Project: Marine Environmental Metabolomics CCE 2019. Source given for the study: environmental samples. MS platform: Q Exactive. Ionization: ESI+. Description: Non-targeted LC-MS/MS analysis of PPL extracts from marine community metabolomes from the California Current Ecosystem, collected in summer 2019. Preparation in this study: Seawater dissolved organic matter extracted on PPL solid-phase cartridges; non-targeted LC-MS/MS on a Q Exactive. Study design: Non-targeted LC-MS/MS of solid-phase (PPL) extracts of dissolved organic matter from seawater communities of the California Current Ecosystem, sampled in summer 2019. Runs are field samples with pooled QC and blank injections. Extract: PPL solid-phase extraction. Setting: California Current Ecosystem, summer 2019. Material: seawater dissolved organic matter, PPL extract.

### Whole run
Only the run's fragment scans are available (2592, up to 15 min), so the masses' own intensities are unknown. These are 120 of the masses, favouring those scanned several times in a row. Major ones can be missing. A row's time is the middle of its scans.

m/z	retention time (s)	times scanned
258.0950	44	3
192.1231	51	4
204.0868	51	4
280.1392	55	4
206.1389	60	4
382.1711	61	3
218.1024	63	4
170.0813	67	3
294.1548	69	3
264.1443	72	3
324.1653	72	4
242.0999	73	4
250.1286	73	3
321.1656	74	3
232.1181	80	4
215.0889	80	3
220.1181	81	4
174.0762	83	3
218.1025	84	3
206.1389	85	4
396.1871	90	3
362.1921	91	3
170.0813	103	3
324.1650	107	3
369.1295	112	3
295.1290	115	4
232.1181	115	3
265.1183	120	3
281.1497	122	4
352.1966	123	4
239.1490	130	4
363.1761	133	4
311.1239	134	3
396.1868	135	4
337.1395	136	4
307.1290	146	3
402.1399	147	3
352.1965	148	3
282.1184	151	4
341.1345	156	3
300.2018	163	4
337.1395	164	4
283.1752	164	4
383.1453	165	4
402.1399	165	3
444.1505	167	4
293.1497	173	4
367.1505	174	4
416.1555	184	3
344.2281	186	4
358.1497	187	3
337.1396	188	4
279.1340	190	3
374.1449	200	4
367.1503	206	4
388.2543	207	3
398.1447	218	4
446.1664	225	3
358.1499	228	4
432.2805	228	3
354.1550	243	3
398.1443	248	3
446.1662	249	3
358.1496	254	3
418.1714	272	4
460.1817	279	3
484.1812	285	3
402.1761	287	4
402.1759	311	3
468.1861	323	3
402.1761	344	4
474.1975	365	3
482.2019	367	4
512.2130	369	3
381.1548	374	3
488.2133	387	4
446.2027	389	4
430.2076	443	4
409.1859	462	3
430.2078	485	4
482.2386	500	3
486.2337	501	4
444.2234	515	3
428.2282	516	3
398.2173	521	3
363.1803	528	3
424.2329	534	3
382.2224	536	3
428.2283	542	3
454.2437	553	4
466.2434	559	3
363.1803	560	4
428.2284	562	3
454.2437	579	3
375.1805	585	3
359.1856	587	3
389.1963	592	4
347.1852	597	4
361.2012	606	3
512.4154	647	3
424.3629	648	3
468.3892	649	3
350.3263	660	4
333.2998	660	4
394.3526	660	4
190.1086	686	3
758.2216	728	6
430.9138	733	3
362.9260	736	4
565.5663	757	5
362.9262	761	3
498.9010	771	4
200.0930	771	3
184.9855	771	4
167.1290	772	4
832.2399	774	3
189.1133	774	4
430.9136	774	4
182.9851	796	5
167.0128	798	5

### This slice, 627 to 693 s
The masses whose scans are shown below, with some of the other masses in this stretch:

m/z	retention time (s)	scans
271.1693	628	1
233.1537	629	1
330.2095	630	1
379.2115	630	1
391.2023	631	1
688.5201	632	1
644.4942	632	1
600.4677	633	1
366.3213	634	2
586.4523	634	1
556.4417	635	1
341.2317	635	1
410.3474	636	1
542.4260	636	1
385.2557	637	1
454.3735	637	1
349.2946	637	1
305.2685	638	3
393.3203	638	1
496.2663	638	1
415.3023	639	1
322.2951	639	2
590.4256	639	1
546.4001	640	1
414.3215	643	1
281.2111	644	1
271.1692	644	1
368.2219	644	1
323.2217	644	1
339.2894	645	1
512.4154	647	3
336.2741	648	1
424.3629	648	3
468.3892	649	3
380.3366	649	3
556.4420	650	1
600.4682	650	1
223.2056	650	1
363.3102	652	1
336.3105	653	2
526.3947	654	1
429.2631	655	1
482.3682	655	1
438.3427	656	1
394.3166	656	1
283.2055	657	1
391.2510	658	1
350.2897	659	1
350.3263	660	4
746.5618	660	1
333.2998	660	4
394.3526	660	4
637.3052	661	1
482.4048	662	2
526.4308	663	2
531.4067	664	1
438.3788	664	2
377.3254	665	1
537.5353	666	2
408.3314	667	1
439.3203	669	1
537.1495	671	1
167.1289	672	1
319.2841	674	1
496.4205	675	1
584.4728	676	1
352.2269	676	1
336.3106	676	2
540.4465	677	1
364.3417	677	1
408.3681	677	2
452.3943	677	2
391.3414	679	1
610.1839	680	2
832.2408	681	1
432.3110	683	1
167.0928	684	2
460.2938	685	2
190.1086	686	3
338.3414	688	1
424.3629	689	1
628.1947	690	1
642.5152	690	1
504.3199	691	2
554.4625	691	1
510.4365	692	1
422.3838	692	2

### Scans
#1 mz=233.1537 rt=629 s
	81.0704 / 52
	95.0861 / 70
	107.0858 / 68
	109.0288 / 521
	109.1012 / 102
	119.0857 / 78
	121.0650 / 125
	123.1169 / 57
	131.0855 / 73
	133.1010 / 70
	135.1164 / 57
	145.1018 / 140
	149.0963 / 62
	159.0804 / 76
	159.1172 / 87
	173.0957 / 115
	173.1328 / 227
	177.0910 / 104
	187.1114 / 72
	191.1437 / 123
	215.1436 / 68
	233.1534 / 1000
Composition C15H21O2+; not identified further.

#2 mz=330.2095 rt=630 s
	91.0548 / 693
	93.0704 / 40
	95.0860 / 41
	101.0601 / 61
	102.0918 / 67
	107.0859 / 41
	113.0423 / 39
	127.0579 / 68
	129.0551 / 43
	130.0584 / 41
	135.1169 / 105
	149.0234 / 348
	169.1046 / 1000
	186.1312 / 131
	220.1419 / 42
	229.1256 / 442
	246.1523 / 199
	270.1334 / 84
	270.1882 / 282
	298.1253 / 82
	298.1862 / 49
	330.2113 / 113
Precursor loses C2H4O2 to 270.1882. C17H32NO3S+; most likely C17H31NO3S as [M+H]+. No structure assigned.

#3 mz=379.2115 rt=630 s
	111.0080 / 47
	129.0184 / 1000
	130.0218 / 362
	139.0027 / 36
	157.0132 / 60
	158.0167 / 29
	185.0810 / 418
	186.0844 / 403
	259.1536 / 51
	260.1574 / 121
C21H31O6+; most likely C21H30O6 as [M+H]+. No structure assigned. A better scan would help confirm this.
Possible structures for C21H30O6 [M+H]+ (probability): 6-beta-Hydroxycortisol, CC12CCC(=O)C=C1C(O)CC1C2C(O)CC2(C)C1CCC2(O)C(=O)CO (0.17); none of these (0.83)

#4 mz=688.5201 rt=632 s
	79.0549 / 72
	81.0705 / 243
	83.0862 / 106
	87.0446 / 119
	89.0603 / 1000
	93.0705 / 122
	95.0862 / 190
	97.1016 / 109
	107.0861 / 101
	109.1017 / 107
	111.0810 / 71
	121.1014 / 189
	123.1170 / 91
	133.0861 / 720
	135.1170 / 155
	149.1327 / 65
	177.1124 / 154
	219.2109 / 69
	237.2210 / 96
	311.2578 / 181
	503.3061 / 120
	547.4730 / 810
C34H74NO12+; most likely C34H70O12 as [M+NH4]+. No structure assigned. Class: Organooxygen compounds.
Possible structures for C34H70O12 [M+NH4]+ (probability): CCCCCCCCCCCCOCCOCCOCCOCCOCCOCCOCCOCCOCCOCCOCCO (0.50); none of these (0.50)

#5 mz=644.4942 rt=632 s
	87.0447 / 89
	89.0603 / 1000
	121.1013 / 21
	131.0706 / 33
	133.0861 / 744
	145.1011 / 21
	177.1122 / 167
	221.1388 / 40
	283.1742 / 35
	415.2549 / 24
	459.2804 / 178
C32H70NO11+; most likely C32H66O11 as [M+NH4]+. No structure assigned. Class: Organooxygen compounds.
Possible structures for C32H66O11 [M+NH4]+ (probability): CCCCCCCCCCCCOCCOCCOCCOCCOCCOCCOCCOCCOCCOCCO (0.37); CC(C)CC(C)CC(CC(C)C)OCCOCCOCCOCCOCCOCCOCCOCCOCCOCCO (0.06); CCCCCCCCCCC(C)OCCOCCOCCOCCOCCOCCOCCOCCOCCOCCO (in silico) (0.04); none of these (0.53)

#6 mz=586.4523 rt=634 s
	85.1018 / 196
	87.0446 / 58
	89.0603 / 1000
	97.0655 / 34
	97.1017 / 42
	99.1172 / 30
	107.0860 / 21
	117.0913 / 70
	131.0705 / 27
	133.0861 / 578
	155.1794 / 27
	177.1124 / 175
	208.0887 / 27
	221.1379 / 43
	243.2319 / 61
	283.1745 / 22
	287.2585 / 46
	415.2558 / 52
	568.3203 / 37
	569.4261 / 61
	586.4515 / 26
Tentatively CCCCCCCCCCCOCCOCCOCCOCCOCCOCCOCCOCCOCCO or a related isomer (C29H60O10, [M+NH4]+). Class: Organooxygen compounds.

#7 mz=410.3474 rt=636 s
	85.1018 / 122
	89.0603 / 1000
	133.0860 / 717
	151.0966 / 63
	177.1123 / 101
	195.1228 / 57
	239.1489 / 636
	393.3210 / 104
Precursor loses NH3 to 393.3210. Tentatively 2-[2-[2-[2-(2-undecoxyethoxy)ethoxy]ethoxy]ethoxy]ethanol, CCCCCCCCCCCOCCOCCOCCOCCOCCO or a related isomer (C21H44O6, [M+NH4]+). Class: Organooxygen compounds.

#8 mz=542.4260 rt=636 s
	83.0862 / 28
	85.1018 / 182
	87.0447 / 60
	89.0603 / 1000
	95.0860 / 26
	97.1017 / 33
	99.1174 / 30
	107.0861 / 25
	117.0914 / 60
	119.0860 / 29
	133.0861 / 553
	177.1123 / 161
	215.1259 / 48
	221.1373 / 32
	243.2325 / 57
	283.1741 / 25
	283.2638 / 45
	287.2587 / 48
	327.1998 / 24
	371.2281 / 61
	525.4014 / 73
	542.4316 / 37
Tentatively CCCCCCCCCCCOCCOCCOCCOCCOCCOCCOCCOCCO or a related isomer (C27H56O9, [M+NH4]+). Class: Organooxygen compounds.

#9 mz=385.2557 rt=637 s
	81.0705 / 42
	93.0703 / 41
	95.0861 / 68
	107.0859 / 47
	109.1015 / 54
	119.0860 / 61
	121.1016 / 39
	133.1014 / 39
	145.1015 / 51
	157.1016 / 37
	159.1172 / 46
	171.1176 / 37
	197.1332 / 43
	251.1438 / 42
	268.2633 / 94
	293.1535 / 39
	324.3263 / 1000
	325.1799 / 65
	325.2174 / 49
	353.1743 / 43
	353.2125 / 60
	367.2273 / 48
Composition C19H38NaO6+; not identified further. Another ion of the same compound would help confirm this.

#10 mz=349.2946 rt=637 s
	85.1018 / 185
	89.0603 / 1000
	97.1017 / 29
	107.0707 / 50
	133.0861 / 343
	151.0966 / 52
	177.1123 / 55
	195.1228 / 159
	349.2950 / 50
Composition C19H41O5+; not identified further. Class: Organooxygen compounds.

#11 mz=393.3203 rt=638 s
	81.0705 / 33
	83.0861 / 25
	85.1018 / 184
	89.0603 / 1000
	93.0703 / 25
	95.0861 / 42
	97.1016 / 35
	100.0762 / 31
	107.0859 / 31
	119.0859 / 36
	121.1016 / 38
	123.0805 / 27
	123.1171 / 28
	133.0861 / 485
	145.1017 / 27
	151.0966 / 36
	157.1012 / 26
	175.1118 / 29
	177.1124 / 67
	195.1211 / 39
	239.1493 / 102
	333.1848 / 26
Appears at about the same time as scan 7, and the two masses fit one molecule, C21H44O6, as [M+NH4]+ there and [M+H]+ here. That would make the ion C21H45O6+.
Possible structures for C21H44O6 [M+H]+ (probability): 2-[2-[2-[2-(2-undecoxyethoxy)ethoxy]ethoxy]ethoxy]ethanol, CCCCCCCCCCCOCCOCCOCCOCCOCCO (0.51); CCCCCCCCC(C)COCCOCCOCCOCCOCCO (0.04); CCCCCCCC(C)CCOCCOCCOCCOCCOCCO (0.03); CCCCCCC(C)CCCOCCOCCOCCOCCOCCO (0.03); none of these (0.39)

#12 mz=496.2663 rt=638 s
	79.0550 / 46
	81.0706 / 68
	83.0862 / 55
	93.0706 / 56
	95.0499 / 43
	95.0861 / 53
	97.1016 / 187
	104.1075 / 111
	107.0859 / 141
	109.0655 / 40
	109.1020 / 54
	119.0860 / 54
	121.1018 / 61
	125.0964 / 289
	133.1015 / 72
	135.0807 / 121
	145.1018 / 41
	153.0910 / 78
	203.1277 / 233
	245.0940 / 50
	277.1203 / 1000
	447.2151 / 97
C23H43ClNO8+; most likely C23H39ClO8 as [M+NH4]+. No structure assigned.

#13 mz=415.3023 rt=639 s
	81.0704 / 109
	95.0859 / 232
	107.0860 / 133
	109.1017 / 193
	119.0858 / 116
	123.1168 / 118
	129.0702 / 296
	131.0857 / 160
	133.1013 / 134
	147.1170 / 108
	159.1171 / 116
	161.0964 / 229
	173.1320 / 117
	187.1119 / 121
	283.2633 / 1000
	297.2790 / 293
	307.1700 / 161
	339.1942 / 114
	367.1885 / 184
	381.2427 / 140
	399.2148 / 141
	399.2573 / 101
Elutes with scan 7, and together they fit one molecule, C21H44O6, as [M+NH4]+ there and [M+Na]+ here. That would make the ion C21H44NaO6+.

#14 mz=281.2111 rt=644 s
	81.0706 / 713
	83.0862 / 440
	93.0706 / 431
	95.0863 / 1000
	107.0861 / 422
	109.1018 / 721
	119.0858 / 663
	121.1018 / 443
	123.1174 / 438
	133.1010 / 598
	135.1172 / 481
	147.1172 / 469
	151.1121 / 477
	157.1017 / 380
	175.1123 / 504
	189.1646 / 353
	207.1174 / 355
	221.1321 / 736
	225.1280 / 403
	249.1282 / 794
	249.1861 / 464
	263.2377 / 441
Composition C17H29O3+; not identified further.

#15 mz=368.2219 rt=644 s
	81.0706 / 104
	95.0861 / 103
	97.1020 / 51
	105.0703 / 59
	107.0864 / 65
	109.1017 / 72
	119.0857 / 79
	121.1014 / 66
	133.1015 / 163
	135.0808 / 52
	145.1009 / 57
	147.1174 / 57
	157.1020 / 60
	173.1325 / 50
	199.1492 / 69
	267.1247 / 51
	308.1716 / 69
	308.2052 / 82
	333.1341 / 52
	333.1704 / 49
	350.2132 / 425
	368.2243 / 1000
Composition C23H30NO3+; not identified further.

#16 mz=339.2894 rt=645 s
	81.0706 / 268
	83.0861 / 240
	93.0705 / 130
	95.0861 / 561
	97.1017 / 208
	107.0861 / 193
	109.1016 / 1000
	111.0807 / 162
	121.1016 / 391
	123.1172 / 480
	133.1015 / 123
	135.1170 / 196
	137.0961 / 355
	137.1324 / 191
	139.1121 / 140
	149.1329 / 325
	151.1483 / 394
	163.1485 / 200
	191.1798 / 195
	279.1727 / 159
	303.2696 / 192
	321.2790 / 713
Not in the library, but it fragments like FA 20:2 offset by +30.0106 = +CH2O. So [M+H]+ of C21H38O3. The formula is firmer than the structure.

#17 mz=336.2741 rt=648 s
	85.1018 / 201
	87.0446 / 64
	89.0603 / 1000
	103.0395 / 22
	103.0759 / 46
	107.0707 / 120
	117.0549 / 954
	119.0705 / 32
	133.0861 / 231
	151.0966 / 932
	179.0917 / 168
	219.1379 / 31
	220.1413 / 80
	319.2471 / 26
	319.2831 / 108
C17H38NO5+; most likely C17H34O5 as [M+NH4]+. No structure assigned.
Possible structures for C17H34O5 [M+NH4]+ (probability): methyl 2-[2-(2-decoxyethoxy)ethoxy]acetate, CCCCCCCCCCOCCOCCOCC(=O)OC (0.22); none of these (0.78)

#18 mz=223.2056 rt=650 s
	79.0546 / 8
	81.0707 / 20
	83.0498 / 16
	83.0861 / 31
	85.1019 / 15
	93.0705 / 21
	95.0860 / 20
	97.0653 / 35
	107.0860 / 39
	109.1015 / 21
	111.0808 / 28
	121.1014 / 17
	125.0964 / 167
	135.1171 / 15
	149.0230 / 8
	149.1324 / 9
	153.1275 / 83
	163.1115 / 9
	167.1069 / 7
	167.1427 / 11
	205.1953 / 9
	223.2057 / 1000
C15H27O+; most likely C15H26O as [M+H]+. No structure assigned.
Possible structures for C15H26O [M+H]+ (probability): 3-heptyl-5,5-dimethylcyclohex-2-en-1-one, CCCCCCCC1=CC(=O)CC(C)(C)C1 (0.43); none of these (0.57)

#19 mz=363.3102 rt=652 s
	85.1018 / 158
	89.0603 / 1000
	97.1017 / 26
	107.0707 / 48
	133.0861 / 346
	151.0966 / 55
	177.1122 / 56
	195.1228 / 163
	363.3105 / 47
Composition C20H43O5+; not identified further. Class: Organooxygen compounds.

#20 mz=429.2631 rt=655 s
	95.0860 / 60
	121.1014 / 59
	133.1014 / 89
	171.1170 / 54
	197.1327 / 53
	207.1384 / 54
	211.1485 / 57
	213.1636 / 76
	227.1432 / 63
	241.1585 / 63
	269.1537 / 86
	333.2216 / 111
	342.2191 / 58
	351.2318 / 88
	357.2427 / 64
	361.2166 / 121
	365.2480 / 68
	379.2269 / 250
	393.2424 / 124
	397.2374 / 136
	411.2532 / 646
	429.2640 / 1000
Composition C26H37O5+; not identified further.

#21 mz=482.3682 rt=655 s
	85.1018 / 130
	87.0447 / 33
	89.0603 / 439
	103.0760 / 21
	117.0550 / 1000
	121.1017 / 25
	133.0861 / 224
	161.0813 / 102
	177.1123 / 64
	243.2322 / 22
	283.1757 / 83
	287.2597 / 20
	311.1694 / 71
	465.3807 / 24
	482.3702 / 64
C24H52NO8+; most likely C24H48O8 as [M+NH4]+. No structure assigned. Class: Carboxylic acids and derivatives.
Possible structures for C24H48O8 [M+NH4]+ (probability): CCCCCCCCCCCOCCOCCOCCOCCOCCOCC(=O)OC (in silico) (0.17); none of these (0.83)

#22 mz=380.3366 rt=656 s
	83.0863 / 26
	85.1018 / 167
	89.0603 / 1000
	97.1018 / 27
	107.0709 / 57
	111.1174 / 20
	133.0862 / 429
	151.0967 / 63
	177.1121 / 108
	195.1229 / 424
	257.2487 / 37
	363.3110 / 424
Precursor loses NH3 to 363.3110. Likely 3,6,9,12-Tetraoxatetracosan-1-ol, CCCCCCCCCCCCOCCOCCOCCOCCO or a close isomer (C20H42O5, [M+NH4]+). Class: Organooxygen compounds.

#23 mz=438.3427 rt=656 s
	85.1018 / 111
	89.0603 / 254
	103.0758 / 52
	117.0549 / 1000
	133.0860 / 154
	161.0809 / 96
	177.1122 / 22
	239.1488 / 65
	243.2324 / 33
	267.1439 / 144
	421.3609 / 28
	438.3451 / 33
C22H48NO7+; most likely C22H44O7 as [M+NH4]+. No structure assigned.
Possible structures for C22H44O7 [M+NH4]+ (probability): CCCCCCCCCCCOCCOCCOCCOCCOCC(=O)OC (in silico) (0.17); none of these (0.83)

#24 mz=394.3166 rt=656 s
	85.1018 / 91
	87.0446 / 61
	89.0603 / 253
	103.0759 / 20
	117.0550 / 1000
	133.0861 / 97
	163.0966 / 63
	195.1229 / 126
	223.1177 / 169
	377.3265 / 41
C20H44NO6+; most likely C20H40O6 as [M+NH4]+. No structure assigned. Class: Carboxylic acids and derivatives.
Possible structures for C20H40O6 [M+NH4]+ (probability): CCCCCCCCCCCOCCOCCOCCOCC(=O)OC (in silico) (0.12); none of these (0.88)

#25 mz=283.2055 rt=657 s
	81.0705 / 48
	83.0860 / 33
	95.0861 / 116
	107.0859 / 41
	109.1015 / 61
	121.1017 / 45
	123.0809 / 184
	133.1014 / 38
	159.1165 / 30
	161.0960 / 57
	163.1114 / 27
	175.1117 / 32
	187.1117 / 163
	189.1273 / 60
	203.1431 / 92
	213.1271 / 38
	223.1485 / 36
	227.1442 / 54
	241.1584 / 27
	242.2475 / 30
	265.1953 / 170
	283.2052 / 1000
Composition C20H27O+; not identified further.

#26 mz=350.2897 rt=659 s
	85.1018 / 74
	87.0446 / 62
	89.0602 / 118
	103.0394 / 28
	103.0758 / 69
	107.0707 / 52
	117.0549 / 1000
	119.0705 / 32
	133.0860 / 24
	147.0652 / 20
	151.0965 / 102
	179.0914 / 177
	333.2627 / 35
C18H40NO5+; most likely C18H36O5 as [M+NH4]+. No structure assigned. Class: Carboxylic acids and derivatives.
Possible structures for C18H36O5 [M+NH4]+ (probability): CCCCCCCCCCCOCCOCCOCC(=O)OC (in silico) (0.08); CCCCCCCCCCCOCCOCCOCCOC=O (in silico) (0.04); none of these (0.88)

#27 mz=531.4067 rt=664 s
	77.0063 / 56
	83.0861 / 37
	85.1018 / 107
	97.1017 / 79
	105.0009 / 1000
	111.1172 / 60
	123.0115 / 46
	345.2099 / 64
C30H59O5S+; most likely C30H58O5S as [M+H]+. No structure assigned. Class: Carboxylic acids and derivatives.
Possible structures for C30H58O5S [M+H]+ (probability): Didodecyl 3,3'-sulphinylbispropionate, CCCCCCCCCCCCOC(=O)CC[S+]([O-])CCC(=O)OCCCCCCCCCCCC (0.44); CCCCCCCCCCCCOC(=O)CCSCCC(=O)OCCCCCCC(O)CCCCC (0.04); CCCCCCCCCCCCOC(=O)CCSCC(O)C(=O)OCCCCCCCCCCCC (0.03); CCCCCCCCCCCCOC(=O)CCSCCC(=O)OCCCCCCCCCCCCO (in silico) (0.03); none of these (0.46)

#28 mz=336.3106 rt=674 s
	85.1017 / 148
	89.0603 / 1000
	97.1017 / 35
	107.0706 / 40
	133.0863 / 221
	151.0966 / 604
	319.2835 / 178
Likely Triethylene Glycol Monododecyl Ether, CCCCCCCCCCCCOCCOCCOCCO or a close isomer (C18H38O4, [M+NH4]+). Class: Organooxygen compounds.

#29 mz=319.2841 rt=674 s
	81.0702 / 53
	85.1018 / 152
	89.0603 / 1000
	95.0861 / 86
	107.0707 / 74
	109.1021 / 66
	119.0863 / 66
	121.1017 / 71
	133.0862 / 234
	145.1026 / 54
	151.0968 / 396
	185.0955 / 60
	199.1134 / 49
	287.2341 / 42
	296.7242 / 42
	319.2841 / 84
Elutes with scan 28, and together they fit one molecule, C18H38O4, as [M+NH4]+ there and [M+H]+ here. That would make the ion C18H39O4+.

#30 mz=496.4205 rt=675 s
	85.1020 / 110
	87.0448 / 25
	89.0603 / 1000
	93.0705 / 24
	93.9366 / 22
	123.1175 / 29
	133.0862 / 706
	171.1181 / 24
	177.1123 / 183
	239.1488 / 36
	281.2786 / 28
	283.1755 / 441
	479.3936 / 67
C26H58NO7+; most likely C26H54O7 as [M+NH4]+. No structure assigned. Class: Organooxygen compounds.

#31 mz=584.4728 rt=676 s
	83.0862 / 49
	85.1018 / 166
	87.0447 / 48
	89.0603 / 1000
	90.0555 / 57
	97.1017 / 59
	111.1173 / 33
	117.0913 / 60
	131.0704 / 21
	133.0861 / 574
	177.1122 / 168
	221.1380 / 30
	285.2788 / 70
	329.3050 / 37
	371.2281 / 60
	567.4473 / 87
Composition C30H66NO9+; not identified further. Class: Organooxygen compounds.

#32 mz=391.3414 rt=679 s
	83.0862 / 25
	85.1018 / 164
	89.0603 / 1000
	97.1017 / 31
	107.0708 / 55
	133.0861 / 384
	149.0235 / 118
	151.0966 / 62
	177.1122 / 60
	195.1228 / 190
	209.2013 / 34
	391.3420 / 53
Composition C22H47O5+; not identified further. Class: Organooxygen compounds.

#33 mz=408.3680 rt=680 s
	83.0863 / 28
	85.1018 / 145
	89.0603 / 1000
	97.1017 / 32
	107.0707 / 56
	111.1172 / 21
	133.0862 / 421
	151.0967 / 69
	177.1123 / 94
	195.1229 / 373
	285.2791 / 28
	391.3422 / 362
Precursor loses NH3 to 391.3422. Tentatively 2-[2-[2-(2-tetradecoxyethoxy)ethoxy]ethoxy]ethanol, CCCCCCCCCCCCCCOCCOCCOCCOCCO or a related isomer (C22H46O5, [M+NH4]+). Class: Organooxygen compounds.

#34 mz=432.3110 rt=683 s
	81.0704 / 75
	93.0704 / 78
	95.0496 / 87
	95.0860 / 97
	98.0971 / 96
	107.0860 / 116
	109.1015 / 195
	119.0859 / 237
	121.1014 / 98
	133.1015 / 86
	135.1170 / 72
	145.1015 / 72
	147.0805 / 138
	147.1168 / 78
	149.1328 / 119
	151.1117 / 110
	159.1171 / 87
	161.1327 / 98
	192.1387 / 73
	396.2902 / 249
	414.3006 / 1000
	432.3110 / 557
Composition C26H42NO4+; not identified further.

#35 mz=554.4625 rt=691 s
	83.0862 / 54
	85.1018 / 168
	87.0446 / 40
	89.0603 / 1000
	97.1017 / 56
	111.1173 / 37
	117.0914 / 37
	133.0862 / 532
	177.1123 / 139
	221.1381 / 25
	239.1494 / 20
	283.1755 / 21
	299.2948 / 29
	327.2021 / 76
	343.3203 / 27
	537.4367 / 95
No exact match. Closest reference: Polidocanol, CCCCCCCCCCCCOCCOCCOCCOCCOCCOCCOCCOCCOCCO ([M+NH4]+ 600.4681), shifted by -46.0055 (-CH2O2). That gives C29H60O8 ([M+NH4]+). The link is tentative.

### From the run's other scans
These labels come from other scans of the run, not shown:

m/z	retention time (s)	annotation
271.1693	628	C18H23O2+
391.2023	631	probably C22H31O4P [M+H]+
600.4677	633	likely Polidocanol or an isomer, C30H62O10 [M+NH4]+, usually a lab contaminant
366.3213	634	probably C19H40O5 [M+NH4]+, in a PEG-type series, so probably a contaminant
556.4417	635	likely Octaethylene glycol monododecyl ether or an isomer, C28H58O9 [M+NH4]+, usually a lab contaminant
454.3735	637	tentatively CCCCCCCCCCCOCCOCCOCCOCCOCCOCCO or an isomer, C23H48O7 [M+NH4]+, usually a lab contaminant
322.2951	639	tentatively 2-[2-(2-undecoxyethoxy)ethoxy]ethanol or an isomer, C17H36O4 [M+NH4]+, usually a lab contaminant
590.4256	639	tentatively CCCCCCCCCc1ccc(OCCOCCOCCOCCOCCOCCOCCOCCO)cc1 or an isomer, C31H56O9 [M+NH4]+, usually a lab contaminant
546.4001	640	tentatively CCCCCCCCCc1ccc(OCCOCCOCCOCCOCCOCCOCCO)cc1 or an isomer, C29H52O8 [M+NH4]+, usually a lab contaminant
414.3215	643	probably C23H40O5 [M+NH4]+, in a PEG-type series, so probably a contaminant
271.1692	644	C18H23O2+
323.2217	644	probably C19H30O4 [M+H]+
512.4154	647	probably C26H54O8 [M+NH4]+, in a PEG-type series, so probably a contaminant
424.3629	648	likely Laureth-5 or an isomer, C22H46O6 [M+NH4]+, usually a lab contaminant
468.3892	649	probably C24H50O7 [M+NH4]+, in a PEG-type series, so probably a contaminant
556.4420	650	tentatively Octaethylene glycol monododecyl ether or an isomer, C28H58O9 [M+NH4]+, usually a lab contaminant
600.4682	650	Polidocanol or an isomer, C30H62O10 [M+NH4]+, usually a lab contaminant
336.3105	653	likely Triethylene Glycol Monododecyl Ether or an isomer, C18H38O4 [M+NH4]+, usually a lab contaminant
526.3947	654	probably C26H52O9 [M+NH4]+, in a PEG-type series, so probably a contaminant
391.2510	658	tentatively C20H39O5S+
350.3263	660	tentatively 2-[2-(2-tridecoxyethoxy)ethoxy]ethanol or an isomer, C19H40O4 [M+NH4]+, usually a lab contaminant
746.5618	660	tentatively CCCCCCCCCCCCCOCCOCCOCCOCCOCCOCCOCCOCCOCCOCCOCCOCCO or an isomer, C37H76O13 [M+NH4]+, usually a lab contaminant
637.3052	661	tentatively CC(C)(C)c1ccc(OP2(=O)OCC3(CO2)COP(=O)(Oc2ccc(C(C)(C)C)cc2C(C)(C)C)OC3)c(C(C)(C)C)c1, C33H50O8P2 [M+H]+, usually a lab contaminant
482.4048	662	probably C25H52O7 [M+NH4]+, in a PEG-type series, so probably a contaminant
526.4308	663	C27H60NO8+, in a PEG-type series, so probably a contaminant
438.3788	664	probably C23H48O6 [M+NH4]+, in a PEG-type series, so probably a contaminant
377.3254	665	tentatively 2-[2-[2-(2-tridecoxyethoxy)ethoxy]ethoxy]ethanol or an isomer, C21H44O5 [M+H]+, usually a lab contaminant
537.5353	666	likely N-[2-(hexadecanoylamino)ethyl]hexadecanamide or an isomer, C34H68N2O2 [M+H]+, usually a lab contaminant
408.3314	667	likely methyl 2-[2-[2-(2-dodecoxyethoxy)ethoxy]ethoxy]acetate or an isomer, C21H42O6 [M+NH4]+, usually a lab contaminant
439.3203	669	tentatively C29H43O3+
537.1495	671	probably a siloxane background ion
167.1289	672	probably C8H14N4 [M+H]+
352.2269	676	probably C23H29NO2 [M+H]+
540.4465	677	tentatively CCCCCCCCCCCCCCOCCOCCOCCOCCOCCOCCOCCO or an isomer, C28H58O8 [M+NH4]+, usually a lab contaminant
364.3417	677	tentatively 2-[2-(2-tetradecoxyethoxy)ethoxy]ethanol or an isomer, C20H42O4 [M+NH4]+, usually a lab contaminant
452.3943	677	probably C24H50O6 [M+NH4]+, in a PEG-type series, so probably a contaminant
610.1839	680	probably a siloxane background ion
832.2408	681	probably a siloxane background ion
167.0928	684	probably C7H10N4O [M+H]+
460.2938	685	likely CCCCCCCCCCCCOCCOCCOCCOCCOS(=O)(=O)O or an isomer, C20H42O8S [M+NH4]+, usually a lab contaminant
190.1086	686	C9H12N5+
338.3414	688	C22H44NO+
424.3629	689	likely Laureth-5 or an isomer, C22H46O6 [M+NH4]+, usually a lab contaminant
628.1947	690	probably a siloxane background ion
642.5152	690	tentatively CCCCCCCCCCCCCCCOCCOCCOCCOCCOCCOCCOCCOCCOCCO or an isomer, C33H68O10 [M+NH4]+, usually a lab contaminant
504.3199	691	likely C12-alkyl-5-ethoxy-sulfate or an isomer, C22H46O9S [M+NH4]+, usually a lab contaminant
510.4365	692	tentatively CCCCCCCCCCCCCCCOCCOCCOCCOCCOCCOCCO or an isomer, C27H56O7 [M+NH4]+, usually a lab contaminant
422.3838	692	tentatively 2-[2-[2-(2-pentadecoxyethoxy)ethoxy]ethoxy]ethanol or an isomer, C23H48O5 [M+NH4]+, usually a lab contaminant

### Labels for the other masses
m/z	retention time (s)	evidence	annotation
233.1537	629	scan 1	C15H21O2+
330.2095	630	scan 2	probably C17H31NO3S [M+H]+
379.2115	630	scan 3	probably C21H30O6 [M+H]+
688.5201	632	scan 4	probably C34H70O12 [M+NH4]+, in a PEG-type series, so probably a contaminant
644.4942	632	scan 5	probably C32H66O11 [M+NH4]+, in a PEG-type series, so probably a contaminant
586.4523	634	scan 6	tentatively CCCCCCCCCCCOCCOCCOCCOCCOCCOCCOCCOCCOCCO or an isomer, C29H60O10 [M+NH4]+, usually a lab contaminant
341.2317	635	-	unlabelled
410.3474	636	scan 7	tentatively 2-[2-[2-[2-(2-undecoxyethoxy)ethoxy]ethoxy]ethoxy]ethanol or an isomer, C21H44O6 [M+NH4]+, usually a lab contaminant
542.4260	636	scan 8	tentatively CCCCCCCCCCCOCCOCCOCCOCCOCCOCCOCCOCCO or an isomer, C27H56O9 [M+NH4]+, usually a lab contaminant
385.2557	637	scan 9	probably C19H38NaO6+
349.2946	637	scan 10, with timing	probably [M+H]+ of the molecule that gives 366.3213 (C19H40O5), in a PEG-type series, so probably a contaminant
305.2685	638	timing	probably [M+H]+ of the molecule that gives 322.2951 (tentatively 2-[2-(2-undecoxyethoxy)ethoxy]ethanol or an isomer), usually a lab contaminant
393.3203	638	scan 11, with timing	probably [M+H]+ of the molecule that gives 410.3474 (C21H44O6), usually a lab contaminant
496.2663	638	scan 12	probably C23H39ClO8 [M+NH4]+
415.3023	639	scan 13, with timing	probably [M+Na]+ of the molecule that gives 410.3474 (C21H44O6), usually a lab contaminant
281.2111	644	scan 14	C17H29O3+
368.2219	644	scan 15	C23H30NO3+
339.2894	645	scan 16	probably C21H38O3 [M+H]+
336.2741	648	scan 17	probably C17H34O5 [M+NH4]+
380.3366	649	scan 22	likely 3,6,9,12-Tetraoxatetracosan-1-ol or an isomer, C20H42O5 [M+NH4]+, usually a lab contaminant
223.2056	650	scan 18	probably C15H26O [M+H]+
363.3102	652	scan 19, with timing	probably [M+H]+ of the molecule that gives 380.3366 (likely 3,6,9,12-Tetraoxatetracosan-1-ol or an isomer), usually a lab contaminant
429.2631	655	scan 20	C26H37O5+
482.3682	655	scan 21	probably C24H48O8 [M+NH4]+, in a PEG-type series, so probably a contaminant
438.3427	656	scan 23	probably C22H44O7 [M+NH4]+, in a PEG-type series, so probably a contaminant
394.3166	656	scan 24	probably C20H40O6 [M+NH4]+, in a PEG-type series, so probably a contaminant
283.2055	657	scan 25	C20H27O+
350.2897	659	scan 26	probably C18H36O5 [M+NH4]+, in a PEG-type series, so probably a contaminant
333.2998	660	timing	probably [M+H]+ of the molecule that gives 350.3263 (tentatively 2-[2-(2-tridecoxyethoxy)ethoxy]ethanol or an isomer), usually a lab contaminant
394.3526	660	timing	probably [M+NH4]+ of the molecule that gives 377.3254 (C21H44O5), usually a lab contaminant
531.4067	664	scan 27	probably C30H58O5S [M+H]+
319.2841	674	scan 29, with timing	probably [M+H]+ of the molecule that gives 336.3106 (likely Triethylene Glycol Monododecyl Ether or an isomer), usually a lab contaminant
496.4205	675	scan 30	probably C26H54O7 [M+NH4]+, in a PEG-type series, so probably a contaminant
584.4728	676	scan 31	C30H66NO9+, in a PEG-type series, so probably a contaminant
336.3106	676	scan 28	likely Triethylene Glycol Monododecyl Ether or an isomer, C18H38O4 [M+NH4]+, usually a lab contaminant
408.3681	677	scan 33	tentatively 2-[2-[2-(2-tetradecoxyethoxy)ethoxy]ethoxy]ethanol or an isomer, C22H46O5 [M+NH4]+, usually a lab contaminant
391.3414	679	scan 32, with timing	probably [M+H]+ of the molecule that gives 408.3681 (C22H46O5), usually a lab contaminant
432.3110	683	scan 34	C26H42NO4+
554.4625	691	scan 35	probably C29H60O8 [M+NH4]+, in a PEG-type series, so probably a contaminant

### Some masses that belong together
- At 634 s, 2 masses probably come from one molecule, C19H40O5, in a PEG-type series, so probably a contaminant: 366.3213 [M+NH4]+ and 349.2946 [M+H]+.
- At 636 s, 3 masses probably come from one molecule, tentatively 2-[2-[2-[2-(2-undecoxyethoxy)ethoxy]ethoxy]ethoxy]ethanol or an isomer (C21H44O6), usually a lab contaminant: 410.3474 [M+NH4]+, 393.3203 [M+H]+ and 415.3023 [M+Na]+.
- At 639 s, 2 masses probably come from one molecule, tentatively 2-[2-(2-undecoxyethoxy)ethoxy]ethanol or an isomer (C17H36O4), usually a lab contaminant: 322.2951 [M+NH4]+ and 305.2685 [M+H]+.
- At 649 s, 2 masses probably come from one molecule, likely 3,6,9,12-Tetraoxatetracosan-1-ol or an isomer (C20H42O5), usually a lab contaminant: 380.3366 [M+NH4]+ and 363.3102 [M+H]+.
- At 660 s, 2 masses probably come from one molecule, tentatively 2-[2-(2-tridecoxyethoxy)ethoxy]ethanol or an isomer (C19H40O4), usually a lab contaminant: 350.3263 [M+NH4]+ and 333.2998 [M+H]+.
- At 665 s, 2 masses probably come from one molecule, tentatively 2-[2-[2-(2-tridecoxyethoxy)ethoxy]ethoxy]ethanol or an isomer (C21H44O5), usually a lab contaminant: 377.3254 [M+H]+ and 394.3526 [M+NH4]+.
- At 676 s, 2 masses probably come from one molecule, likely Triethylene Glycol Monododecyl Ether or an isomer (C18H38O4), usually a lab contaminant: 336.3106 [M+NH4]+ and 319.2841 [M+H]+.
- At 677 s, 2 masses probably come from one molecule, tentatively 2-[2-[2-(2-tetradecoxyethoxy)ethoxy]ethoxy]ethanol or an isomer (C22H46O5), usually a lab contaminant: 408.3681 [M+NH4]+ and 391.3414 [M+H]+.